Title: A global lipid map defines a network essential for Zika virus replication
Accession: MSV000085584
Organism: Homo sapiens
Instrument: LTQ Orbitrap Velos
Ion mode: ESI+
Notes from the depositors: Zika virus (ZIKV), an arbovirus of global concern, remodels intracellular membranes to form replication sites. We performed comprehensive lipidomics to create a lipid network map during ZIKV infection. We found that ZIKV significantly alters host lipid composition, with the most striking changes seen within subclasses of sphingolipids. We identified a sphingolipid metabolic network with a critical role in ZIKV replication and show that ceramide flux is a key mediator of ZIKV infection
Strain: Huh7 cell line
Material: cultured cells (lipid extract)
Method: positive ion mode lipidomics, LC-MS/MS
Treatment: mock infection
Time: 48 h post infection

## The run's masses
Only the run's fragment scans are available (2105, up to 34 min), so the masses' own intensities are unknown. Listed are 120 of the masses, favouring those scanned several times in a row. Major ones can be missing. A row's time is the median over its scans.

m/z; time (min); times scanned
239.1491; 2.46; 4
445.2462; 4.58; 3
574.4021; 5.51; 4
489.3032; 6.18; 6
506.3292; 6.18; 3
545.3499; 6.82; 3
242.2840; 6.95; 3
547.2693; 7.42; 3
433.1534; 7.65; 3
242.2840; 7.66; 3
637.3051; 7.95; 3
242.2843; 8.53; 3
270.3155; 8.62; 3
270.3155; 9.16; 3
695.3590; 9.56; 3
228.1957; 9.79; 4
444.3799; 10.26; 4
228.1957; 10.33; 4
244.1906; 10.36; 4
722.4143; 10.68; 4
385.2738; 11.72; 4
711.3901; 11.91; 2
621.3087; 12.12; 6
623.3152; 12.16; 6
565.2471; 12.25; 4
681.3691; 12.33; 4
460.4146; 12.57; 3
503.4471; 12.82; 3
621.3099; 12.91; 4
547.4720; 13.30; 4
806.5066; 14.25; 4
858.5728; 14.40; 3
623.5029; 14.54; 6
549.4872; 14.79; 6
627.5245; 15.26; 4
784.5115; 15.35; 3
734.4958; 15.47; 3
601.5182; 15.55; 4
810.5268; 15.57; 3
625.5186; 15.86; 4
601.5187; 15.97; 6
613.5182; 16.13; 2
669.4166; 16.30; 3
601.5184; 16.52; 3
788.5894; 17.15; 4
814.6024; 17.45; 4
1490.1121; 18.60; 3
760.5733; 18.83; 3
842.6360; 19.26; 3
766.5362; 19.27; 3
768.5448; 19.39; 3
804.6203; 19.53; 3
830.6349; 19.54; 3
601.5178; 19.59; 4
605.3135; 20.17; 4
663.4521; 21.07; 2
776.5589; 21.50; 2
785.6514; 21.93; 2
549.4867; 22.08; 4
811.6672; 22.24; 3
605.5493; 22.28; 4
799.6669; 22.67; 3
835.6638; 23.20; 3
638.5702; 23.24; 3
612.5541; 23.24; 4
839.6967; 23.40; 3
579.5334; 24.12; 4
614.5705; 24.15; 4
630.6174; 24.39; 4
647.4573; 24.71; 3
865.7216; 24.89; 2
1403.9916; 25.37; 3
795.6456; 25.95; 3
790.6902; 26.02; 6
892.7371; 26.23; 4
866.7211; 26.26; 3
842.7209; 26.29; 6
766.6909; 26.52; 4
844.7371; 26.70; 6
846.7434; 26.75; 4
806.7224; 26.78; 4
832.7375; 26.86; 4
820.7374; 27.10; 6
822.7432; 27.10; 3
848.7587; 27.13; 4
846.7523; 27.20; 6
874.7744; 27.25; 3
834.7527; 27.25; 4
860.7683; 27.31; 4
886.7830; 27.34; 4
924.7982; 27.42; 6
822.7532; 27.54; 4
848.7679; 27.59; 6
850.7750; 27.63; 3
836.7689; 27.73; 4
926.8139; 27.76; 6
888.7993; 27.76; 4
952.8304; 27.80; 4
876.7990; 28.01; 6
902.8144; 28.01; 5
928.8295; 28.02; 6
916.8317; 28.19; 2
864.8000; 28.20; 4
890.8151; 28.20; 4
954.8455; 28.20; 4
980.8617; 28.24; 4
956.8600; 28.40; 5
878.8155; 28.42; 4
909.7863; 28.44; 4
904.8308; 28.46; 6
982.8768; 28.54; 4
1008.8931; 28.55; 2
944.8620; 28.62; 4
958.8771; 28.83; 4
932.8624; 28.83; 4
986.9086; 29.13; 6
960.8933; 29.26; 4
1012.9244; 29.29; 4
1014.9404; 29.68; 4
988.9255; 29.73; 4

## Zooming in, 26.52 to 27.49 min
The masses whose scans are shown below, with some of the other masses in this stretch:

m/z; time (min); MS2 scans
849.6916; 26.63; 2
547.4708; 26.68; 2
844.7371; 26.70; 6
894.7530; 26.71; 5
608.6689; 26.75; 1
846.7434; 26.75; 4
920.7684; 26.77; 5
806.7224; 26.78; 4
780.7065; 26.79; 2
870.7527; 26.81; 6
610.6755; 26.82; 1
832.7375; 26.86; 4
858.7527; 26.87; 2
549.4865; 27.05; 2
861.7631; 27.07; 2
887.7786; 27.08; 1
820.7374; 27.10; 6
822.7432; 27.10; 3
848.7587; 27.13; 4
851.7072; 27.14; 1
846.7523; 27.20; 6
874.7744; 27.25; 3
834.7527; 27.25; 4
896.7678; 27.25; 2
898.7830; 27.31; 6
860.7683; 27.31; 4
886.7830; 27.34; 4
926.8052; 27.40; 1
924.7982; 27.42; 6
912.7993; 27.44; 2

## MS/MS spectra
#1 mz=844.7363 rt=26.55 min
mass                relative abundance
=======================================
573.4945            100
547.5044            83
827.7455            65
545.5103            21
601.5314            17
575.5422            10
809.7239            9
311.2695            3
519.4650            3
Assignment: Ion formula C53H98NO6+; adduct and structure open. A better scan would help confirm this.

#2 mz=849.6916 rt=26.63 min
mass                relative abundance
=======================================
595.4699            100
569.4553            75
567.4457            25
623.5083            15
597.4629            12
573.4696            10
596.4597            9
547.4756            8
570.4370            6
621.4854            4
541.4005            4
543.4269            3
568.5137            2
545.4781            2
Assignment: Ion formula probably C53H94NaO6+.
Assigned peaks:
  621.4854 C39H66NaO4+

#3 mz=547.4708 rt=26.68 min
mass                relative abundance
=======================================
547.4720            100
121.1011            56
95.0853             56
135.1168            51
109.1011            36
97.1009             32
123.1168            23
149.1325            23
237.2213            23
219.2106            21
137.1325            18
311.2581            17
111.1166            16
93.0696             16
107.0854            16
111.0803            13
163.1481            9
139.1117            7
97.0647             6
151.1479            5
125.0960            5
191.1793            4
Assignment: Ion formula C35H63O4+; adduct and structure open. (p = 0.97). Likely class: Glycerolipids.
Assigned peaks:
  547.4720 precursor
  311.2581 C19H35O3+
  237.2213 C16H29O+
  219.2106 C16H27+
  191.1793 C14H23+
  163.1481 C12H19+
  151.1479 C11H19+
  149.1325 C11H17+
  139.1117 C9H15O+
  137.1325 C10H17+
  135.1168 C10H15+
  125.0960 C8H13O+
  123.1168 C9H15+
  121.1011 C9H13+
  111.1166 C8H15+
  111.0803 C7H11O+
  109.1011 C8H13+
  107.0854 C8H11+
  97.1009 C7H13+
  97.0647 C6H9O+
  95.0853 C7H11+
  93.0696 C7H9+

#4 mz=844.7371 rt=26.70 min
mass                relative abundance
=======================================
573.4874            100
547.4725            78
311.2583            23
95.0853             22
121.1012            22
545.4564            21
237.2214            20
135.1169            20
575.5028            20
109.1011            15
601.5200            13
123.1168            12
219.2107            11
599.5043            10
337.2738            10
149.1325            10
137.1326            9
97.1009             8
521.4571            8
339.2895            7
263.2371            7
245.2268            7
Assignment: triacylglycerol; TG 50:4; C53H94O6; [M+NH4]+. Only the total of carbons and double bonds is known.
Assigned peaks:
  601.5200 C39H69O4+
  599.5043 C39H67O4+
  575.5028 C37H67O4+
  573.4874 C37H65O4+
  547.4725 C35H63O4+
  545.4564 C35H61O4+
  521.4571 C33H61O4+
  339.2895 C21H39O3+
  337.2738 C21H37O3+
  311.2583 C19H35O3+
  263.2371 C18H31O+
  245.2268 C18H29+
  237.2214 C16H29O+
  219.2107 C16H27+
  149.1325 C11H17+
  137.1326 C10H17+
  135.1169 C10H15+
  123.1168 C9H15+
  121.1012 C9H13+
  109.1011 C8H13+
  97.1009 C7H13+
  95.0853 C7H11+

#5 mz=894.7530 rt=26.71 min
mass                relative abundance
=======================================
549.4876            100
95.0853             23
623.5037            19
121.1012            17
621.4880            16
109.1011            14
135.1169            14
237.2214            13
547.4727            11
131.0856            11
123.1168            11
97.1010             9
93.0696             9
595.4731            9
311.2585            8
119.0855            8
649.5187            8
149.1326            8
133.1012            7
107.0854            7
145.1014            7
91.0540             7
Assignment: Level 3: TG 54:7 | C57H96O6 | [M+NH4]+.
Assigned peaks:
  649.5187 C43H69O4+
  623.5037 C41H67O4+
  621.4880 C41H65O4+
  595.4731 C39H63O4+
  549.4876 C35H65O4+
  547.4727 C35H63O4+
  311.2585 C19H35O3+
  237.2214 C16H29O+
  149.1326 C11H17+
  145.1014 C11H13+
  135.1169 C10H15+
  133.1012 C10H13+
  131.0856 C10H11+
  123.1168 C9H15+
  121.1012 C9H13+
  119.0855 C9H11+
  109.1011 C8H13+
  107.0854 C8H11+
  97.1010 C7H13+
  95.0853 C7H11+
  93.0696 C7H9+
  91.0540 C7H7+

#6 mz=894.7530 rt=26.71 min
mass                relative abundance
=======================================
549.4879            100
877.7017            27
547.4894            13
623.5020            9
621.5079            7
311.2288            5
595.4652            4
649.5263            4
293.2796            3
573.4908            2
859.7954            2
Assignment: C57H100NO6+; most likely C57H96O6 as [M+NH4]+. No structure assigned. (p = 1.00).
Assigned peaks:
  623.5020 C41H67O4+
  621.5079 C38H69O6+
  549.4879 C35H65O4+
  547.4894 C39H63O+

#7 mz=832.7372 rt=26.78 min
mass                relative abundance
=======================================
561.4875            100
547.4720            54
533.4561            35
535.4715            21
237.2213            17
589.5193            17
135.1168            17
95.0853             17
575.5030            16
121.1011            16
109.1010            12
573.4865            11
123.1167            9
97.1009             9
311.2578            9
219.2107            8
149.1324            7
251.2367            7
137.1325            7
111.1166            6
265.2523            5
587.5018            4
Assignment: Level 3: TG 49:3 | C52H94O6 | [M+NH4]+.
Assigned peaks:
  589.5193 C38H69O4+
  587.5018 C38H67O4+
  575.5030 C37H67O4+
  573.4865 C37H65O4+
  561.4875 C36H65O4+
  547.4720 C35H63O4+
  535.4715 C34H63O4+
  533.4561 C34H61O4+
  311.2578 C19H35O3+
  265.2523 C18H33O+
  251.2367 C17H31O+
  237.2213 C16H29O+
  219.2107 C16H27+
  149.1324 C11H17+
  137.1325 C10H17+
  135.1168 C10H15+
  123.1167 C9H15+
  121.1011 C9H13+
  111.1166 C8H15+
  109.1010 C8H13+
  97.1009 C7H13+
  95.0853 C7H11+

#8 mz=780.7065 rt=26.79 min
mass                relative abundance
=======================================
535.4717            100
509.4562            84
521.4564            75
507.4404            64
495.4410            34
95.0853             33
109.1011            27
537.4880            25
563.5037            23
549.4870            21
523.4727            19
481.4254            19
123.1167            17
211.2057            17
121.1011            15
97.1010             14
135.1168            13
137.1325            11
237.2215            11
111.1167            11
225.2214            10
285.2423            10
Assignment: triacylglycerol; TG 45:1; C48H90O6; [M+NH4]+.
Assigned peaks:
  563.5037 C36H67O4+
  549.4870 C35H65O4+
  537.4880 C34H65O4+
  535.4717 C34H63O4+
  523.4727 C33H63O4+
  521.4564 C33H61O4+
  509.4562 C32H61O4+
  507.4404 C32H59O4+
  495.4410 C31H59O4+
  481.4254 C30H57O4+
  285.2423 C17H33O3+
  237.2215 C16H29O+
  225.2214 C15H29O+
  211.2057 C14H27O+
  137.1325 C10H17+
  135.1168 C10H15+
  123.1167 C9H15+
  121.1011 C9H13+
  111.1167 C8H15+
  109.1011 C8H13+
  97.1010 C7H13+
  95.0853 C7H11+

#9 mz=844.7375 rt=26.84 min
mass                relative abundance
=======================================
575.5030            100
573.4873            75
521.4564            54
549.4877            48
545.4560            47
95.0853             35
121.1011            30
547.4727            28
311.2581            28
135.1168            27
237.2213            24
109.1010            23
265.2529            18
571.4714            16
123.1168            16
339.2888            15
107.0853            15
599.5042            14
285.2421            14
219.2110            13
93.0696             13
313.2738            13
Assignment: [M+NH4]+ of TG 50:4, C53H94O6 (rule-based lipid annotation).
Assigned peaks:
  599.5042 C39H67O4+
  575.5030 C37H67O4+
  573.4873 C37H65O4+
  571.4714 C37H63O4+
  549.4877 C35H65O4+
  547.4727 C35H63O4+
  545.4560 C35H61O4+
  521.4564 C33H61O4+
  339.2888 C21H39O3+
  313.2738 C19H37O3+
  311.2581 C19H35O3+
  285.2421 C17H33O3+
  265.2529 C18H33O+
  237.2213 C16H29O+
  219.2110 C16H27+
  135.1168 C10H15+
  123.1168 C9H15+
  121.1011 C9H13+
  109.1010 C8H13+
  107.0853 C8H11+
  95.0853 C7H11+
  93.0696 C7H9+

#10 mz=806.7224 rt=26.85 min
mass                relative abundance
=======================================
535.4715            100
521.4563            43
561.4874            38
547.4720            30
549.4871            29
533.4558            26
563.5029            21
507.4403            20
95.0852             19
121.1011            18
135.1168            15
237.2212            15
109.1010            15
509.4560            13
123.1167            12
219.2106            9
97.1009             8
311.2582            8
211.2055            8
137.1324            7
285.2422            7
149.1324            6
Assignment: triacylglycerol; TG 47:2; C50H92O6; [M+NH4]+.
Assigned peaks:
  563.5029 C36H67O4+
  561.4874 C36H65O4+
  549.4871 C35H65O4+
  547.4720 C35H63O4+
  535.4715 C34H63O4+
  533.4558 C34H61O4+
  521.4563 C33H61O4+
  509.4560 C32H61O4+
  507.4403 C32H59O4+
  311.2582 C19H35O3+
  285.2422 C17H33O3+
  237.2212 C16H29O+
  219.2106 C16H27+
  211.2055 C14H27O+
  149.1324 C11H17+
  137.1324 C10H17+
  135.1168 C10H15+
  123.1167 C9H15+
  121.1011 C9H13+
  109.1010 C8H13+
  97.1009 C7H13+
  95.0852 C7H11+

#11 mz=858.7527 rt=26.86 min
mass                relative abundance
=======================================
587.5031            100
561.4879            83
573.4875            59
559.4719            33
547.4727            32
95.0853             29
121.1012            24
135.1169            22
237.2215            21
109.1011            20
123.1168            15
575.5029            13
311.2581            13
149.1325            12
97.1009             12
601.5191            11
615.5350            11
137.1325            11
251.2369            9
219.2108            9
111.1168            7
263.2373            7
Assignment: Lipid: TG 51:4 (C54H96O6, [M+NH4]+).
Assigned peaks:
  615.5350 C40H71O4+
  601.5191 C39H69O4+
  587.5031 C38H67O4+
  575.5029 C37H67O4+
  573.4875 C37H65O4+
  561.4879 C36H65O4+
  559.4719 C36H63O4+
  547.4727 C35H63O4+
  311.2581 C19H35O3+
  263.2373 C18H31O+
  251.2369 C17H31O+
  237.2215 C16H29O+
  219.2108 C16H27+
  149.1325 C11H17+
  137.1325 C10H17+
  135.1169 C10H15+
  123.1168 C9H15+
  121.1012 C9H13+
  111.1168 C8H15+
  109.1011 C8H13+
  97.1009 C7H13+
  95.0853 C7H11+

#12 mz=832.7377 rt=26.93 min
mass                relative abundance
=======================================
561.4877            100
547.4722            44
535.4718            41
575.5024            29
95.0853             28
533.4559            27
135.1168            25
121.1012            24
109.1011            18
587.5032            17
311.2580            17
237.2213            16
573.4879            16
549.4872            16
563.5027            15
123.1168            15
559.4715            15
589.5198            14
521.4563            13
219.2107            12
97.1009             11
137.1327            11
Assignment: Lipid: TG 49:3 (C52H94O6, [M+NH4]+).
Assigned peaks:
  589.5198 C38H69O4+
  587.5032 C38H67O4+
  575.5024 C37H67O4+
  573.4879 C37H65O4+
  563.5027 C36H67O4+
  561.4877 C36H65O4+
  559.4715 C36H63O4+
  549.4872 C35H65O4+
  547.4722 C35H63O4+
  535.4718 C34H63O4+
  533.4559 C34H61O4+
  521.4563 C33H61O4+
  311.2580 C19H35O3+
  237.2213 C16H29O+
  219.2107 C16H27+
  137.1327 C10H17+
  135.1168 C10H15+
  123.1168 C9H15+
  121.1012 C9H13+
  109.1011 C8H13+
  97.1009 C7H13+
  95.0853 C7H11+

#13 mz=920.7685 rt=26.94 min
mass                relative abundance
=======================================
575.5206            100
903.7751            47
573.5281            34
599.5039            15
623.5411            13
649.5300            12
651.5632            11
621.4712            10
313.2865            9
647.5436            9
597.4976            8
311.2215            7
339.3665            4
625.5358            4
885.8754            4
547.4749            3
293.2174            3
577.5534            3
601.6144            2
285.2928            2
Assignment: Ion formula C59H102NO6+; adduct and structure open. (p = 0.95).
Assigned peaks:
  649.5300 C39H71NO6+•
  623.5411 C42H71O3+
  599.5039 C39H67O4+
  575.5206 C41H67O+
  573.5281 C41H67N+•
  311.2215 C18H31O4+

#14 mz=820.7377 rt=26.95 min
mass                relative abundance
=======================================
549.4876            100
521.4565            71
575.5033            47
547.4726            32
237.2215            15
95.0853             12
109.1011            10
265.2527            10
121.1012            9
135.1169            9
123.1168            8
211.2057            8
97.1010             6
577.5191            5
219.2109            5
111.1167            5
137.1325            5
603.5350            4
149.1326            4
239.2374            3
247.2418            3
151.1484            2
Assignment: Lipid: TG 48:2 (C51H94O6, [M+NH4]+).
Assigned peaks:
  603.5350 C39H71O4+
  577.5191 C37H69O4+
  575.5033 C37H67O4+
  549.4876 C35H65O4+
  547.4726 C35H63O4+
  521.4565 C33H61O4+
  265.2527 C18H33O+
  237.2215 C16H29O+
  219.2109 C16H27+
  211.2057 C14H27O+
  149.1326 C11H17+
  137.1325 C10H17+
  135.1169 C10H15+
  123.1168 C9H15+
  121.1012 C9H13+
  111.1167 C8H15+
  109.1011 C8H13+
  97.1010 C7H13+
  95.0853 C7H11+

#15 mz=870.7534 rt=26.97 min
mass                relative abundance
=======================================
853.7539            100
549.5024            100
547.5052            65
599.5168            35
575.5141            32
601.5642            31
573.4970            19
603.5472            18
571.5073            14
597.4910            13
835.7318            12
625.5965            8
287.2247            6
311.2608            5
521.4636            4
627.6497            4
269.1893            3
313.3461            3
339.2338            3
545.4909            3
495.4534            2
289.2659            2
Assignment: Ion formula C55H100NO6+; adduct and structure open. (p = 0.94). Likely class: Glycerolipids.
Assigned peaks:
  853.7539 C55H99NO5+•
  571.5073 C38H67O3+
  549.5024 C39H65O+

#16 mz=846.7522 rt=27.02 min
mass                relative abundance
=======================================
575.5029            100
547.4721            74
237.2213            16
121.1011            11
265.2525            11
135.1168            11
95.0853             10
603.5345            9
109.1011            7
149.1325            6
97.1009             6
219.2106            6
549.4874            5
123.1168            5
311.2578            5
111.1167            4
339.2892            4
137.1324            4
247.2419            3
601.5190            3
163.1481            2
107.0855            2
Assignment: [M+NH4]+ of TG 50:3, C53H96O6 (rule-based lipid annotation).
Assigned peaks:
  603.5345 C39H71O4+
  575.5029 C37H67O4+
  549.4874 C35H65O4+
  547.4721 C35H63O4+
  339.2892 C21H39O3+
  311.2578 C19H35O3+
  265.2525 C18H33O+
  237.2213 C16H29O+
  219.2106 C16H27+
  149.1325 C11H17+
  137.1324 C10H17+
  135.1168 C10H15+
  123.1168 C9H15+
  121.1011 C9H13+
  111.1167 C8H15+
  109.1011 C8H13+
  97.1009 C7H13+
  95.0853 C7H11+

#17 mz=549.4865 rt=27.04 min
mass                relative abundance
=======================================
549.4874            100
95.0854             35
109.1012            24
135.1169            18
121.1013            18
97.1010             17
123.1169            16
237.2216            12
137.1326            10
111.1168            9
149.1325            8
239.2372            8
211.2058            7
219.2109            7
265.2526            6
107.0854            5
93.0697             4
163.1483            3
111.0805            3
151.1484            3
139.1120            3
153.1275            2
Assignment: Ion formula C35H65O4+; adduct and structure open. (p = 0.99).
Assigned peaks:
  549.4874 precursor
  265.2526 C18H33O+
  239.2372 C16H31O+
  237.2216 C16H29O+
  219.2109 C16H27+
  211.2058 C14H27O+
  163.1483 C12H19+
  153.1275 C10H17O+
  151.1484 C11H19+
  149.1325 C11H17+
  139.1120 C9H15O+
  137.1326 C10H17+
  135.1169 C10H15+
  123.1169 C9H15+
  121.1013 C9H13+
  111.1168 C8H15+
  111.0805 C7H11O+
  109.1012 C8H13+
  107.0854 C8H11+
  97.1010 C7H13+
  95.0854 C7H11+
  93.0697 C7H9+

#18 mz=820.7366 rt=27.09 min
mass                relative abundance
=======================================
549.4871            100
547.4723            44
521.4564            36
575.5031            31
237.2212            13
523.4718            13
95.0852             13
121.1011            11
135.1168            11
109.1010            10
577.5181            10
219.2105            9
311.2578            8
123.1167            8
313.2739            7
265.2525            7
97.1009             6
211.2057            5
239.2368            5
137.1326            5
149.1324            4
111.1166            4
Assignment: [M+NH4]+ of TG 48:2, C51H94O6 (rule-based lipid annotation). Sum composition; the individual chains are not resolved.
Assigned peaks:
  577.5181 C37H69O4+
  575.5031 C37H67O4+
  549.4871 C35H65O4+
  547.4723 C35H63O4+
  523.4718 C33H63O4+
  521.4564 C33H61O4+
  313.2739 C19H37O3+
  311.2578 C19H35O3+
  265.2525 C18H33O+
  239.2368 C16H31O+
  237.2212 C16H29O+
  219.2105 C16H27+
  211.2057 C14H27O+
  149.1324 C11H17+
  137.1326 C10H17+
  135.1168 C10H15+
  123.1167 C9H15+
  121.1011 C9H13+
  111.1166 C8H15+
  109.1010 C8H13+
  97.1009 C7H13+
  95.0852 C7H11+

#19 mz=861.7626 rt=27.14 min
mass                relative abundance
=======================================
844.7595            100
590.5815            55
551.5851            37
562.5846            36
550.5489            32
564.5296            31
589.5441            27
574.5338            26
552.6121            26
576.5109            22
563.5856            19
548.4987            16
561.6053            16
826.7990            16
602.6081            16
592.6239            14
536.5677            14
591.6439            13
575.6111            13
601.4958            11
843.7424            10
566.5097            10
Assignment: Ion formula C53H101N2O6+; adduct and structure open. Another ion of the same compound would help confirm this. (p = 0.92).
Assigned peaks:
  844.7595 C53H100N2O5+•
  591.6439 C41H83O+
  589.5441 C38H71NO3+•
  576.5109 C37H68O4+•
  575.6111 C40H79O+
  574.5338 C38H70O3+•
  563.5856 C37H75N2O+
  561.6053 C38H77N2+
  551.5851 C36H75N2O+
  550.5489 C40H70+•

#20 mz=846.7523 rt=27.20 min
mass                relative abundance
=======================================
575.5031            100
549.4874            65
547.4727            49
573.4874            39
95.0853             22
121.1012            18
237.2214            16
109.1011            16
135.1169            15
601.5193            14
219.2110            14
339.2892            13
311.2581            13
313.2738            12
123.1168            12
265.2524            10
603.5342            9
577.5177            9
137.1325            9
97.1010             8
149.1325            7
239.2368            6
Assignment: Lipid: TG 50:3 (C53H96O6, [M+NH4]+). Sum composition; the individual chains are not resolved.
Assigned peaks:
  603.5342 C39H71O4+
  601.5193 C39H69O4+
  577.5177 C37H69O4+
  575.5031 C37H67O4+
  573.4874 C37H65O4+
  549.4874 C35H65O4+
  547.4727 C35H63O4+
  339.2892 C21H39O3+
  313.2738 C19H37O3+
  311.2581 C19H35O3+
  265.2524 C18H33O+
  239.2368 C16H31O+
  237.2214 C16H29O+
  219.2110 C16H27+
  149.1325 C11H17+
  137.1325 C10H17+
  135.1169 C10H15+
  123.1168 C9H15+
  121.1012 C9H13+
  109.1011 C8H13+
  97.1010 C7H13+
  95.0853 C7H11+

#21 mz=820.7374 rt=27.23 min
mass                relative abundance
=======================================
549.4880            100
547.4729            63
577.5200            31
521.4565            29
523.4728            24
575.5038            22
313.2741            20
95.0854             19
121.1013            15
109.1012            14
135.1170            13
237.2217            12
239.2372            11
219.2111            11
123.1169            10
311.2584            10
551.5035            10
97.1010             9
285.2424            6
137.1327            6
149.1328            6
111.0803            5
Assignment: Level 3: TG 48:2 | C51H94O6 | [M+NH4]+.
Assigned peaks:
  577.5200 C37H69O4+
  575.5038 C37H67O4+
  551.5035 C35H67O4+
  549.4880 C35H65O4+
  547.4729 C35H63O4+
  523.4728 C33H63O4+
  521.4565 C33H61O4+
  313.2741 C19H37O3+
  311.2584 C19H35O3+
  285.2424 C17H33O3+
  239.2372 C16H31O+
  237.2217 C16H29O+
  219.2111 C16H27+
  149.1328 C11H17+
  137.1327 C10H17+
  135.1170 C10H15+
  123.1169 C9H15+
  121.1013 C9H13+
  111.0803 C7H11O+
  109.1012 C8H13+
  97.1010 C7H13+
  95.0854 C7H11+

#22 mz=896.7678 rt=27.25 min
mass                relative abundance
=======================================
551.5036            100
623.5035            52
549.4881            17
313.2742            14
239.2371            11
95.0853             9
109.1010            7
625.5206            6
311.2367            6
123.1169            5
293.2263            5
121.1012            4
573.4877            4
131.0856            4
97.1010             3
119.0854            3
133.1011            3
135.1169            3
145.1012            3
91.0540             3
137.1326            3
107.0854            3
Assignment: [M+NH4]+ of TG 54:6, C57H98O6 (rule-based lipid annotation).
Assigned peaks:
  625.5206 C41H69O4+
  623.5035 C41H67O4+
  551.5036 C35H67O4+
  549.4881 C35H65O4+
  313.2742 C19H37O3+
  311.2367 C22H31O+
  293.2263 C22H29+
  239.2371 C16H31O+
  123.1169 C9H15+
  121.1012 C9H13+
  109.1010 C8H13+
  95.0853 C7H11+

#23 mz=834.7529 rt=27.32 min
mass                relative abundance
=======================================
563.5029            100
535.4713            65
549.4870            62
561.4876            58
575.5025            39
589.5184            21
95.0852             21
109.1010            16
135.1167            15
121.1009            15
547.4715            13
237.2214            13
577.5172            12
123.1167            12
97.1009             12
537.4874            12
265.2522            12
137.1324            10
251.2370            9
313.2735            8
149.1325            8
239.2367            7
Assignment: Lipid: TG 49:2 (C52H96O6, [M+NH4]+).
Assigned peaks:
  589.5184 C38H69O4+
  577.5172 C37H69O4+
  575.5025 C37H67O4+
  563.5029 C36H67O4+
  561.4876 C36H65O4+
  549.4870 C35H65O4+
  547.4715 C35H63O4+
  537.4874 C34H65O4+
  535.4713 C34H63O4+
  313.2735 C19H37O3+
  265.2522 C18H33O+
  251.2370 C17H31O+
  239.2367 C16H31O+
  237.2214 C16H29O+
  149.1325 C11H17+
  137.1324 C10H17+
  135.1167 C10H15+
  123.1167 C9H15+
  121.1009 C9H13+
  109.1010 C8H13+
  97.1009 C7H13+
  95.0852 C7H11+

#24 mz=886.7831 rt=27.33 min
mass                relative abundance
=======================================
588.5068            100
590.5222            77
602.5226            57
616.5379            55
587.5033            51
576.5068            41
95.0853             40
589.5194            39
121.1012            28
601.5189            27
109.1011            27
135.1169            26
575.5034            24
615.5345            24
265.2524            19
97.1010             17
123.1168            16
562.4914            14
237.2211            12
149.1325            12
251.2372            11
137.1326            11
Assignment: [M+NH4]+ of TG 53:4, C56H100O6 (rule-based lipid annotation).
Assigned peaks:
  615.5345 C40H71O4+
  601.5189 C39H69O4+
  589.5194 C38H69O4+
  587.5033 C38H67O4+
  575.5034 C37H67O4+
  265.2524 C18H33O+
  251.2372 C17H31O+
  237.2211 C16H29O+
  149.1325 C11H17+
  137.1326 C10H17+
  135.1169 C10H15+
  123.1168 C9H15+
  121.1012 C9H13+
  109.1011 C8H13+
  97.1010 C7H13+
  95.0853 C7H11+

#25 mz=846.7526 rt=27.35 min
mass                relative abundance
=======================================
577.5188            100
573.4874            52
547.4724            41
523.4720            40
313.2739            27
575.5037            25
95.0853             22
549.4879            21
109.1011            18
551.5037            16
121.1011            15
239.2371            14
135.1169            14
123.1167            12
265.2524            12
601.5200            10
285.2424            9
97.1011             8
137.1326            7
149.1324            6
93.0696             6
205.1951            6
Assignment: [M+NH4]+ of TG 50:3, C53H96O6 (rule-based lipid annotation).
Assigned peaks:
  601.5200 C39H69O4+
  577.5188 C37H69O4+
  575.5037 C37H67O4+
  573.4874 C37H65O4+
  551.5037 C35H67O4+
  549.4879 C35H65O4+
  547.4724 C35H63O4+
  523.4720 C33H63O4+
  313.2739 C19H37O3+
  285.2424 C17H33O3+
  265.2524 C18H33O+
  239.2371 C16H31O+
  205.1951 C15H25+
  149.1324 C11H17+
  137.1326 C10H17+
  135.1169 C10H15+
  123.1167 C9H15+
  121.1011 C9H13+
  109.1011 C8H13+
  97.1011 C7H13+
  95.0853 C7H11+
  93.0696 C7H9+

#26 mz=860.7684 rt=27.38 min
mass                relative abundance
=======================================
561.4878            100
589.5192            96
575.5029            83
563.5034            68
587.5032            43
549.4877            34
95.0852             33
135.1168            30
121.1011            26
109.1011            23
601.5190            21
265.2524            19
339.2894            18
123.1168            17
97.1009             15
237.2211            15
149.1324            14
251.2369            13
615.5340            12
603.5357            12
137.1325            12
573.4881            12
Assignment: Level 3: TG 51:3 | C54H98O6 | [M+NH4]+. Only the total of carbons and double bonds is known.
Assigned peaks:
  615.5340 C40H71O4+
  603.5357 C39H71O4+
  601.5190 C39H69O4+
  589.5192 C38H69O4+
  587.5032 C38H67O4+
  575.5029 C37H67O4+
  573.4881 C37H65O4+
  563.5034 C36H67O4+
  561.4878 C36H65O4+
  549.4877 C35H65O4+
  339.2894 C21H39O3+
  265.2524 C18H33O+
  251.2369 C17H31O+
  237.2211 C16H29O+
  149.1324 C11H17+
  137.1325 C10H17+
  135.1168 C10H15+
  123.1168 C9H15+
  121.1011 C9H13+
  109.1011 C8H13+
  97.1009 C7H13+
  95.0852 C7H11+

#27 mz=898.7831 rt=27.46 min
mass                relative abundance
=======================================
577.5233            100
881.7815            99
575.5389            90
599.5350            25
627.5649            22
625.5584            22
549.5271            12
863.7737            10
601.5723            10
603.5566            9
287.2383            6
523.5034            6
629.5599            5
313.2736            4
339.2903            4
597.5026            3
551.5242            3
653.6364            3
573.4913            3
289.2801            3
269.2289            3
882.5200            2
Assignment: Ion formula C57H104NO6+; adduct and structure open. (p = 0.97).
Assigned peaks:
  881.7815 C57H103NO5+•
  863.7737 C57H101NO4+•
  603.5566 C36H75O6+
  577.5233 C40H67NO+•
  575.5389 C38H71O3+
  549.5271 C39H67N+•
  287.2383 C20H31O+

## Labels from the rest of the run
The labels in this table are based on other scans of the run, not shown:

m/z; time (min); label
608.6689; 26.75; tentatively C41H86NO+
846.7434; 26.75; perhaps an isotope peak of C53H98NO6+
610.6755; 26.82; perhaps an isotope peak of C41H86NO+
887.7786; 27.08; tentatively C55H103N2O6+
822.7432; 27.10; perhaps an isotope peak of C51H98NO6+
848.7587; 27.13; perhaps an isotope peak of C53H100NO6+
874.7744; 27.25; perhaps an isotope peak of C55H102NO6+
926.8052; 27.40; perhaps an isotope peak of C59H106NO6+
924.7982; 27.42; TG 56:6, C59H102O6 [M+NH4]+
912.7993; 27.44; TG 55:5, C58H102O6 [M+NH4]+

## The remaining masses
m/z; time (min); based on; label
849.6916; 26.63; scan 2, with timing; probably [M+Na]+ of the molecule that gives 844.7371 (TG 50:4)
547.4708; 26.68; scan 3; C35H63O4+
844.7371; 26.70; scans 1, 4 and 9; TG 50:4, C53H94O6 [M+NH4]+
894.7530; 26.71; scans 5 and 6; TG 54:7, C57H96O6 [M+NH4]+
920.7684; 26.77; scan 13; C59H102NO6+
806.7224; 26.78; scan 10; TG 47:2, C50H92O6 [M+NH4]+
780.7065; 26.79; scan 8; TG 45:1, C48H90O6 [M+NH4]+
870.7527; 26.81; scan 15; C55H100NO6+
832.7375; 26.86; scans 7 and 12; TG 49:3, C52H94O6 [M+NH4]+
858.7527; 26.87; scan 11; TG 51:4, C54H96O6 [M+NH4]+
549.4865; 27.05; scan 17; C35H65O4+
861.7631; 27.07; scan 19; probably C53H101N2O6+
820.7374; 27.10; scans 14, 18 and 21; TG 48:2, C51H94O6 [M+NH4]+
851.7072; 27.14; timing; probably [M+Na]+ of the molecule that gives 846.7523 (TG 50:3)
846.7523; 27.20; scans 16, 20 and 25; TG 50:3, C53H96O6 [M+NH4]+
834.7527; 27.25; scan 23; TG 49:2, C52H96O6 [M+NH4]+
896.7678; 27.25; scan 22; TG 54:6, C57H98O6 [M+NH4]+
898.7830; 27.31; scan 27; C57H104NO6+
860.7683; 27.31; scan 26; TG 51:3, C54H98O6 [M+NH4]+
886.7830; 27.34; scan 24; TG 53:4, C56H100O6 [M+NH4]+

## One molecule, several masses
- At 26.70 min, 2 masses probably come from one molecule, TG 50:4 (C53H94O6): 844.7371 [M+NH4]+ and 849.6916 [M+Na]+.
- At 27.20 min, 2 masses probably come from one molecule, TG 50:3 (C53H96O6): 846.7523 [M+NH4]+ and 851.7072 [M+Na]+.